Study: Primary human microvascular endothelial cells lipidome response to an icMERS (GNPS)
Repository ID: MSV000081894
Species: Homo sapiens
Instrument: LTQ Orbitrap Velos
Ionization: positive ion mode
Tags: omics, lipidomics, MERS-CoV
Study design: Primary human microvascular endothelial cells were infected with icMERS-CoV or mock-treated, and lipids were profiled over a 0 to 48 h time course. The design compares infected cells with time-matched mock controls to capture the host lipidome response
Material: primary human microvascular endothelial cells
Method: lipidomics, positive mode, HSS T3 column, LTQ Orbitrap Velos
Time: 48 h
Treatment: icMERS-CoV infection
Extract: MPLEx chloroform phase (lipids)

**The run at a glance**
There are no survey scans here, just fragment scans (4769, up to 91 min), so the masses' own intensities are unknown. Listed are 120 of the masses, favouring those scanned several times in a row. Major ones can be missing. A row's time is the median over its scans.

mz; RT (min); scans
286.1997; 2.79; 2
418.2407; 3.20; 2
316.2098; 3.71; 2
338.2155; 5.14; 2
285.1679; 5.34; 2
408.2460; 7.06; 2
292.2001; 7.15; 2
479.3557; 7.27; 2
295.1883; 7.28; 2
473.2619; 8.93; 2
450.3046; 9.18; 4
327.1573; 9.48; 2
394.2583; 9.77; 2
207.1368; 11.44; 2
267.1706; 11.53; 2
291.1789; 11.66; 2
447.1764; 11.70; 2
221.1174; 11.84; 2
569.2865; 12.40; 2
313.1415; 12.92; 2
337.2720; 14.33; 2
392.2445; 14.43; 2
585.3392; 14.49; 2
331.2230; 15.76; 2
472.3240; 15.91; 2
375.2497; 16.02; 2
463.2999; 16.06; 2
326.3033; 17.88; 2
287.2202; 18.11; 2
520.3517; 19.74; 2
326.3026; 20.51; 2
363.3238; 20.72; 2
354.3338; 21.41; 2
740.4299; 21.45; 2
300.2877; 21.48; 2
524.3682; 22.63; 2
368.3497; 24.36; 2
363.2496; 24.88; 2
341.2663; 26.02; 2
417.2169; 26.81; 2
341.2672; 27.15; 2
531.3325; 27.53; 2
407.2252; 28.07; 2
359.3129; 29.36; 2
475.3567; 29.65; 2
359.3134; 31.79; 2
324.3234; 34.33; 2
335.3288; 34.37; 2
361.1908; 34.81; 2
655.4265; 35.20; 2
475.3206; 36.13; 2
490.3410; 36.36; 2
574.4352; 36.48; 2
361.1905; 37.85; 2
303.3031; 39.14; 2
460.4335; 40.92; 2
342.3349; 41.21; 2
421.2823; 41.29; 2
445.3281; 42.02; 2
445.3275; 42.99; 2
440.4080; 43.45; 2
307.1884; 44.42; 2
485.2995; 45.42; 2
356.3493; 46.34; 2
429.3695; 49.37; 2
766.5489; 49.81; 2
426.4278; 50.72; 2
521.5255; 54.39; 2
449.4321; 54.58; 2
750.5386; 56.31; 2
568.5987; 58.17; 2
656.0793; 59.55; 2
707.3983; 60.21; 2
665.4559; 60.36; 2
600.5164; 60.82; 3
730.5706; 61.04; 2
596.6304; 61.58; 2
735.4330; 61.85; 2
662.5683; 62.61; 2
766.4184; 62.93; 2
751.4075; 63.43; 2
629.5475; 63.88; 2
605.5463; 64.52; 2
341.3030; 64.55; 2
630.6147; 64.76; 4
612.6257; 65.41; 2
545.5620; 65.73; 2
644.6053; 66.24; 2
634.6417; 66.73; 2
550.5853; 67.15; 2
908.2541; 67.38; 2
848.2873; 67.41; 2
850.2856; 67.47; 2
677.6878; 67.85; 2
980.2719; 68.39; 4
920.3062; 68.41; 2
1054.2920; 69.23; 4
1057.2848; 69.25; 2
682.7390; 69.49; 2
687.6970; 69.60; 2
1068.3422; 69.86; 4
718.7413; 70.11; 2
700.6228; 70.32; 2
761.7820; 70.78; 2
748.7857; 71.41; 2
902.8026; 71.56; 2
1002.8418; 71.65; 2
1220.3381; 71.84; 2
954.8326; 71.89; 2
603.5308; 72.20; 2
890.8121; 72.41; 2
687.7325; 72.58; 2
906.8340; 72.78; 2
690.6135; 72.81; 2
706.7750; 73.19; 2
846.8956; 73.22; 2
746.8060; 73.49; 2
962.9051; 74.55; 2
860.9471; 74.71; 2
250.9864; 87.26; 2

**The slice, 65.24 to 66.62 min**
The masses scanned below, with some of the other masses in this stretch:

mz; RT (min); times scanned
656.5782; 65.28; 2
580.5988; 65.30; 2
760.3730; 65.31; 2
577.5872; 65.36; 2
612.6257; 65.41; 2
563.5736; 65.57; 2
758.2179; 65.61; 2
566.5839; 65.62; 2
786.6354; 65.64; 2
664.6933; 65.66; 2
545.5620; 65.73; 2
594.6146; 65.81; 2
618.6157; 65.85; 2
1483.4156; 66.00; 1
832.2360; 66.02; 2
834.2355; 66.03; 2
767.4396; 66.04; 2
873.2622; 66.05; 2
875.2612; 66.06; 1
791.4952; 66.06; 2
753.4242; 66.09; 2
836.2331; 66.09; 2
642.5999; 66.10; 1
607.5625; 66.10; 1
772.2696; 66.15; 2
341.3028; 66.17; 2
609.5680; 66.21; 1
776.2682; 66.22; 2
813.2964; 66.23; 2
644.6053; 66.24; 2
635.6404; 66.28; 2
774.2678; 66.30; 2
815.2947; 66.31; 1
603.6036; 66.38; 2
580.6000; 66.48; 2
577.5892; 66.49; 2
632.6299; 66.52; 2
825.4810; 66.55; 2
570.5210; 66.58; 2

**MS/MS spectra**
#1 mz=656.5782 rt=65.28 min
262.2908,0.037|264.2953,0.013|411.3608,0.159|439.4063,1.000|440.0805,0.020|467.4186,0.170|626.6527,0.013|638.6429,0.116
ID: Ion formula C39H78NO6+; adduct and structure open. This scan alone may not settle the call.

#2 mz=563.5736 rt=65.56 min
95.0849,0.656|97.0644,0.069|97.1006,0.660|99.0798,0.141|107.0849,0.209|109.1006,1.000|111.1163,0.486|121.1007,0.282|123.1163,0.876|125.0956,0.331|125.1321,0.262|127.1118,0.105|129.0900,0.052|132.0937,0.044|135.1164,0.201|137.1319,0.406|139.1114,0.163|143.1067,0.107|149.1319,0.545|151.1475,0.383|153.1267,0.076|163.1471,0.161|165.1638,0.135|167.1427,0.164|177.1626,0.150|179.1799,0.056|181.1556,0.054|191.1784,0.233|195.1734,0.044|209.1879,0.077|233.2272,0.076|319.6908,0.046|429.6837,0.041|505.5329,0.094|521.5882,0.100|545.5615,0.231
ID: Ion C38H75O2+, likely [M+H]+ of C38H74O2; structure open. (p = 0.94).
Annotated peaks: 95.0849 = C7H11+; 97.0644 = C6H9O+; 97.1006 = C7H13+; 99.0798 = C6H11O+; 107.0849 = C8H11+; 109.1006 = C8H13+; 111.1163 = C8H15+; 121.1007 = C9H13+; 123.1163 = C9H15+; 125.0956 = C8H13O+; 125.1321 = C9H17+; 127.1118 = C8H15O+; 129.0900 = C7H13O2+; 135.1164 = C10H15+; 137.1319 = C10H17+; 139.1114 = C9H15O+; 143.1067 = C8H15O2+; 149.1319 = C11H17+; 151.1475 = C11H19+; 153.1267 = C10H17O+; 163.1471 = C12H19+; 165.1638 = C12H21+; 167.1427 = C11H19O+; 177.1626 = C13H21+; 191.1784 = C14H23+; 195.1734 = C13H23O+; 505.5329 = C35H69O+; 545.5615 = C38H73O+

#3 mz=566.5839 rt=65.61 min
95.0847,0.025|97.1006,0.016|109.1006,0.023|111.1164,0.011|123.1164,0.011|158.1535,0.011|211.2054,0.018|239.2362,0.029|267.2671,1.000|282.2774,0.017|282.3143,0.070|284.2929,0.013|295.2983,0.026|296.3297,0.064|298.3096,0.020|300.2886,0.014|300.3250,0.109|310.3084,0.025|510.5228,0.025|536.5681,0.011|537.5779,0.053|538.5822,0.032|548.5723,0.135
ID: Ion C37H76NO2+, likely [M+H]+ of C37H75NO2; structure open. (p = 0.91).
Annotated peaks: 267.2671 = C18H35O+; 282.3143 = C19H40N+; 296.3297 = C20H42N+; 300.3250 = C19H42NO+; 548.5723 = C37H74NO+

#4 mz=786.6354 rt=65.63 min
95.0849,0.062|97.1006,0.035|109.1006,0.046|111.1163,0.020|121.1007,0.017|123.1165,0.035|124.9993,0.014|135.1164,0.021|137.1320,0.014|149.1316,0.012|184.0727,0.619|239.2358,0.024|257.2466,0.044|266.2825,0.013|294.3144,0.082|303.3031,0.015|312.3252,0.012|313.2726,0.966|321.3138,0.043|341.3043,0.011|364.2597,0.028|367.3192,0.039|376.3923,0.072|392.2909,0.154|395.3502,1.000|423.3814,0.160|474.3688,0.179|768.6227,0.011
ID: Ion formula C45H89NO7P+; adduct and structure open. (p = 1.00). Likely class: Glycerophospholipids.
Annotated peaks: 95.0849 = C7H11+; 109.1006 = C8H13+; 184.0727 = C5H15NO4P+; 257.2466 = C16H33O2+; 294.3144 = C20H40N+; 313.2726 = C19H37O3+; 321.3138 = C22H41O+; 376.3923 = C26H50N+; 392.2909 = C20H43NO4P+; 395.3502 = C25H47O3+; 423.3814 = C27H51O3+; 474.3688 = C26H53NO4P+

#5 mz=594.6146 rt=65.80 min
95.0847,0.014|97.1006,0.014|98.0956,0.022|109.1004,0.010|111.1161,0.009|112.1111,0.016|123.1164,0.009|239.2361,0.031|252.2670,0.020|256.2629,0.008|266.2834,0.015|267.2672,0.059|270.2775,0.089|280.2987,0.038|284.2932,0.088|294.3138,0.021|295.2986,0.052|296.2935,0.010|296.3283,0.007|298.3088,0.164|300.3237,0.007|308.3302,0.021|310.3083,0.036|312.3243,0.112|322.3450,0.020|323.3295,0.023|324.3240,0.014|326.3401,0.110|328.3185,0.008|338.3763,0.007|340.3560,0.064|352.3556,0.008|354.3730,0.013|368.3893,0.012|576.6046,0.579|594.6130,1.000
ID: Ion C39H80NO2+, likely [M+H]+ of C39H79NO2; structure open. (p = 0.88).
Annotated peaks: 239.2361 = C16H31O+; 267.2672 = C18H35O+; 270.2775 = C17H36NO+; 280.2987 = C19H38N+; 284.2932 = C18H38NO+; 295.2986 = C20H39O+; 298.3088 = C19H40NO+; 310.3083 = C20H40NO+; 312.3243 = C20H42NO+; 326.3401 = C21H44NO+; 340.3560 = C22H46NO+; 576.6046 = C39H78NO+; 594.6130 = C39H80NO2+ precursor

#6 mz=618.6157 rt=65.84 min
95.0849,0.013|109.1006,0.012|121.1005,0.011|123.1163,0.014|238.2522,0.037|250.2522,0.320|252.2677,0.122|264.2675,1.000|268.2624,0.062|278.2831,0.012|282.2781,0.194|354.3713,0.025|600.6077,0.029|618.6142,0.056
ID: [M+H-H2O]+ of Cer 41:1;O2, C41H81NO3 (rule-based lipid annotation). Only the total of carbons and double bonds is known.
Annotated peaks: 250.2522 = C17H32N+; 252.2677 = C17H34N+; 264.2675 = C18H34N+; 268.2624 = C17H34NO+; 282.2781 = C18H36NO+; 618.6142 = C41H80NO2+ precursor

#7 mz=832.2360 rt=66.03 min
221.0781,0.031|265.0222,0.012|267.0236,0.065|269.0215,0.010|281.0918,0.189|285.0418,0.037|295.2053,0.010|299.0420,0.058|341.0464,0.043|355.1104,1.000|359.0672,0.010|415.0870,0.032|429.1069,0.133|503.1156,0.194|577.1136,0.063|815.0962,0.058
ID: Likely siloxane background ion. This scan alone may not settle the call. (p = 0.93)

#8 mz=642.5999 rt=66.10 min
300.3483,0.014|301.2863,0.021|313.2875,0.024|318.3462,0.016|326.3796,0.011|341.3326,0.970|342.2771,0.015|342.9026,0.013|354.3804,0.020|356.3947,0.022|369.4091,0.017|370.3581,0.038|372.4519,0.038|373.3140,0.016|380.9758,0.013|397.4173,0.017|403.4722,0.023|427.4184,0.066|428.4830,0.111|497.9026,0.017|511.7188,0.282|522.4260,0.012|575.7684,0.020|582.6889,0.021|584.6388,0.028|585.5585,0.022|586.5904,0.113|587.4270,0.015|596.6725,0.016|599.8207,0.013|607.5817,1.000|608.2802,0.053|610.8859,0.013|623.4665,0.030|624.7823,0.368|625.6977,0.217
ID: Best ion formula, uncertain: C39H80NO5+. Much of the strong signal is not assigned to this ion.

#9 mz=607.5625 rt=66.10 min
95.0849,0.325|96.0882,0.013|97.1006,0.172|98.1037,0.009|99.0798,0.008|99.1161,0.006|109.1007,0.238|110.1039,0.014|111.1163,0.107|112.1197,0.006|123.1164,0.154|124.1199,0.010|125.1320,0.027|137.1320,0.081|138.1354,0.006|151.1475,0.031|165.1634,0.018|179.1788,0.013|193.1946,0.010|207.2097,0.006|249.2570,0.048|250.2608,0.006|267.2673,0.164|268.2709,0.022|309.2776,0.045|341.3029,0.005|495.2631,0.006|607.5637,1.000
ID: Ion formula C39H75O4+; adduct and structure open. (p = 1.00). Likely class: Glycerolipids.
Annotated peaks: 95.0849 = C7H11+; 97.1006 = C7H13+; 109.1007 = C8H13+; 111.1163 = C8H15+; 123.1164 = C9H15+; 125.1320 = C9H17+; 137.1320 = C10H17+; 151.1475 = C11H19+; 165.1634 = C12H21+; 179.1788 = C13H23+; 249.2570 = C18H33+; 267.2673 = C18H35O+; 309.2776 = C20H37O2+; 607.5637 = C39H75O4+ precursor

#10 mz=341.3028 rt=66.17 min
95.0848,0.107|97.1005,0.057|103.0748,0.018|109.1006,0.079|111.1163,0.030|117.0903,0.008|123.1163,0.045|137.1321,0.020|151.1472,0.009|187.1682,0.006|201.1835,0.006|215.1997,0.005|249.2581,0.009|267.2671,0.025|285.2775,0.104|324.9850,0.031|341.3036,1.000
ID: Ion formula C21H41O3+; adduct and structure open. (p = 1.00). Likely class: Glycerolipids.
Annotated peaks: 95.0848 = C7H11+; 97.1005 = C7H13+; 103.0748 = C5H11O2+; 109.1006 = C8H13+; 111.1163 = C8H15+; 117.0903 = C6H13O2+; 123.1163 = C9H15+; 137.1321 = C10H17+; 151.1472 = C11H19+; 187.1682 = C11H23O2+; 201.1835 = C12H25O2+; 215.1997 = C13H27O2+; 267.2671 = C18H35O+; 285.2775 = C18H37O2+; 341.3036 = C21H41O3+ precursor

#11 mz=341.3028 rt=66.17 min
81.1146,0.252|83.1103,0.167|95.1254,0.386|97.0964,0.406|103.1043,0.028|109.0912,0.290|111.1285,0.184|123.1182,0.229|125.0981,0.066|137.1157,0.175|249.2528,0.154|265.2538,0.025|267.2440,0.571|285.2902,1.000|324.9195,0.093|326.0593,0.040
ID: Ion formula C21H41O3+; adduct and structure open. This scan alone may not settle the call.

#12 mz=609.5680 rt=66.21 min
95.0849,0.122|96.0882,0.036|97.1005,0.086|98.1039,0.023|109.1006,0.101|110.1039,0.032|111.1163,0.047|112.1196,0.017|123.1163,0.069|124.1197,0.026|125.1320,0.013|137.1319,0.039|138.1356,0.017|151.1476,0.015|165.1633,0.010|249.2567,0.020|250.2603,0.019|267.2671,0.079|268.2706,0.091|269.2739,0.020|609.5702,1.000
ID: Best ion formula, uncertain: C39H75O4+. What was isolated is the M+2 isotope of that ion. (p = 0.57)

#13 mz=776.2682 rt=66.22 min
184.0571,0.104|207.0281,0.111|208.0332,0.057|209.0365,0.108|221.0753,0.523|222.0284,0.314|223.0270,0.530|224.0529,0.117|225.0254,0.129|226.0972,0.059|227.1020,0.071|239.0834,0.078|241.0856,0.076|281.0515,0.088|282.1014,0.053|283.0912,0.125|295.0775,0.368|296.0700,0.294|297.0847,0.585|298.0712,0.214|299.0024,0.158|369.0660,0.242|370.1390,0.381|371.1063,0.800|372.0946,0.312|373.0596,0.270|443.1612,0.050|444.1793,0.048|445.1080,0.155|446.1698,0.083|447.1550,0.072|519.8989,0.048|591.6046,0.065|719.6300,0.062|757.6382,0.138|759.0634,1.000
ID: Likely siloxane background ion. This scan alone may not settle the call. (p = 0.93)

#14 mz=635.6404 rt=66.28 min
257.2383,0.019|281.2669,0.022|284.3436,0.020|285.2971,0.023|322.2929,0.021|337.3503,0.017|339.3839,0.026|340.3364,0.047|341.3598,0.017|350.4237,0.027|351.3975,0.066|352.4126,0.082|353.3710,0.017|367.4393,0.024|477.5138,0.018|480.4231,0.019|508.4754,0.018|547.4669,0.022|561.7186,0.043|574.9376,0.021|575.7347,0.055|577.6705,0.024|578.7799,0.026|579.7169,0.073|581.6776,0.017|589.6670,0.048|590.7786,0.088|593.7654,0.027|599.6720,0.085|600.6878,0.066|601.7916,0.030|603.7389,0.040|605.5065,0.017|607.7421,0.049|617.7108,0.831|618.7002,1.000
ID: Likely inorganic or metal-containing ion. (p = 0.65)

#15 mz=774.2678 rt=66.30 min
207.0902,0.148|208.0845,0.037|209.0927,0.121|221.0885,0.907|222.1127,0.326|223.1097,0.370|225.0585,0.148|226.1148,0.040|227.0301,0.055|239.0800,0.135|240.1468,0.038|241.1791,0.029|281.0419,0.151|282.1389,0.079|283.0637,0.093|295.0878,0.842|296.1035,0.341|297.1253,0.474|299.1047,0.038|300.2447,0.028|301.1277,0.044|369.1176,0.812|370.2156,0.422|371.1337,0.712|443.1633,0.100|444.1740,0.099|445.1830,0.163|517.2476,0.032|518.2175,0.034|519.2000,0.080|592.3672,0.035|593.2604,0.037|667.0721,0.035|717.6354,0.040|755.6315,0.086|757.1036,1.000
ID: Likely siloxane background ion. This scan alone may not settle the call. (p = 0.93)

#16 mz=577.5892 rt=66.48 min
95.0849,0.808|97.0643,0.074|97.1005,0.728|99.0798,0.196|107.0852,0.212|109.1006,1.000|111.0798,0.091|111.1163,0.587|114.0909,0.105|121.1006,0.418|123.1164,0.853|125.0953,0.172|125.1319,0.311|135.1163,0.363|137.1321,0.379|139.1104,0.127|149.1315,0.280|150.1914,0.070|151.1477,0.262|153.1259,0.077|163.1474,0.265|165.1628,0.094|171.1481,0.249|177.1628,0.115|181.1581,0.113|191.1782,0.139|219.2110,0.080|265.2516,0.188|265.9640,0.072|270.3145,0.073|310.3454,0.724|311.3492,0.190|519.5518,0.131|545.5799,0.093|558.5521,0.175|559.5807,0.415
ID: Ion C39H77O2+, likely [M+H]+ of C39H76O2; structure open. (p = 0.78).
Annotated peaks: 95.0849 = C7H11+; 97.0643 = C6H9O+; 97.1005 = C7H13+; 99.0798 = C6H11O+; 107.0852 = C8H11+; 109.1006 = C8H13+; 111.0798 = C7H11O+; 111.1163 = C8H15+; 121.1006 = C9H13+; 123.1164 = C9H15+; 125.0953 = C8H13O+; 125.1319 = C9H17+; 135.1163 = C10H15+; 137.1321 = C10H17+; 139.1104 = C9H15O+; 149.1315 = C11H17+; 151.1477 = C11H19+; 153.1259 = C10H17O+; 163.1474 = C12H19+; 165.1628 = C12H21+; 177.1628 = C13H21+; 181.1581 = C12H21O+; 191.1782 = C14H23+; 265.2516 = C18H33O+; 559.5807 = C39H75O+

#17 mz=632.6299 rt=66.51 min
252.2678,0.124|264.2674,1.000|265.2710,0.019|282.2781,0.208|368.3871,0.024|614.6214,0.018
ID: Fragments are those of a ceramide. Mass fits Cer 18:1;O2/24:0, C42H83NO3, as [M+H-H2O]+. Double-bond positions are not determined.
Annotated peaks: 252.2678 = C17H34N+; 264.2674 = C18H34N+; 282.2781 = C18H36NO+

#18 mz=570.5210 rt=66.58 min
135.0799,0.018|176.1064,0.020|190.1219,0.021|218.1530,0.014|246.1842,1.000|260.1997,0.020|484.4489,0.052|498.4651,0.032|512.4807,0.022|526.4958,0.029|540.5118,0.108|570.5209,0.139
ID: Best ion formula, uncertain: C38H68NO2+. (p = 0.53).
Annotated peaks: 246.1842 = C16H24NO+; 484.4489 = C33H58NO+; 540.5118 = C37H66NO+; 570.5209 = C38H68NO2+ precursor

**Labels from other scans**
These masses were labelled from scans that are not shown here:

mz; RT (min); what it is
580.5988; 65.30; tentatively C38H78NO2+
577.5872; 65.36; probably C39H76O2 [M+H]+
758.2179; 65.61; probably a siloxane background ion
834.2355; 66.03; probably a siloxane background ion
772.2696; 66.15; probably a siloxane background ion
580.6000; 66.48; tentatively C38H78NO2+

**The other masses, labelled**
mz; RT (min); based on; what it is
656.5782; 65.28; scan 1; probably C39H78NO6+
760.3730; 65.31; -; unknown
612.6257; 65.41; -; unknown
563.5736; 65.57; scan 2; probably C38H74O2 [M+H]+
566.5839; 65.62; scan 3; probably C37H75NO2 [M+H]+
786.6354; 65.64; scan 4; C45H89NO7P+
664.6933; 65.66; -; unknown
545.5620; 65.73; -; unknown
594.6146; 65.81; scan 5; probably C39H79NO2 [M+H]+
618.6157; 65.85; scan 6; Cer 41:1;O2, C41H81NO3 [M+H-H2O]+
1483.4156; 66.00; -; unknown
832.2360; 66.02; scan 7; probably a siloxane background ion
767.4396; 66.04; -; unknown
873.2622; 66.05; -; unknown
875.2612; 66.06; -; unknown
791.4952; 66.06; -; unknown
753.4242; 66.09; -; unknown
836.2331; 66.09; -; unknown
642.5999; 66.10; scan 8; tentatively C39H80NO5+ (the spectrum may be mixed)
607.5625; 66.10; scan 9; C39H75O4+
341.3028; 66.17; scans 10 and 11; C21H41O3+
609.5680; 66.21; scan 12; perhaps an isotope peak of C39H75O4+
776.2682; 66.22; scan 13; probably a siloxane background ion
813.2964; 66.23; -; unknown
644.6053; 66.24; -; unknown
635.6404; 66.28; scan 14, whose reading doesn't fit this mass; unknown
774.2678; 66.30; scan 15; probably a siloxane background ion
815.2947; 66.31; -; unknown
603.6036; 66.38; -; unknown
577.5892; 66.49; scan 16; probably C39H76O2 [M+H]+
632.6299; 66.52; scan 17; Cer 18:1;O2/24:0, C42H83NO3 [M+H-H2O]+
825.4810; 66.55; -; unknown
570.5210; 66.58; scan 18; tentatively C38H68NO2+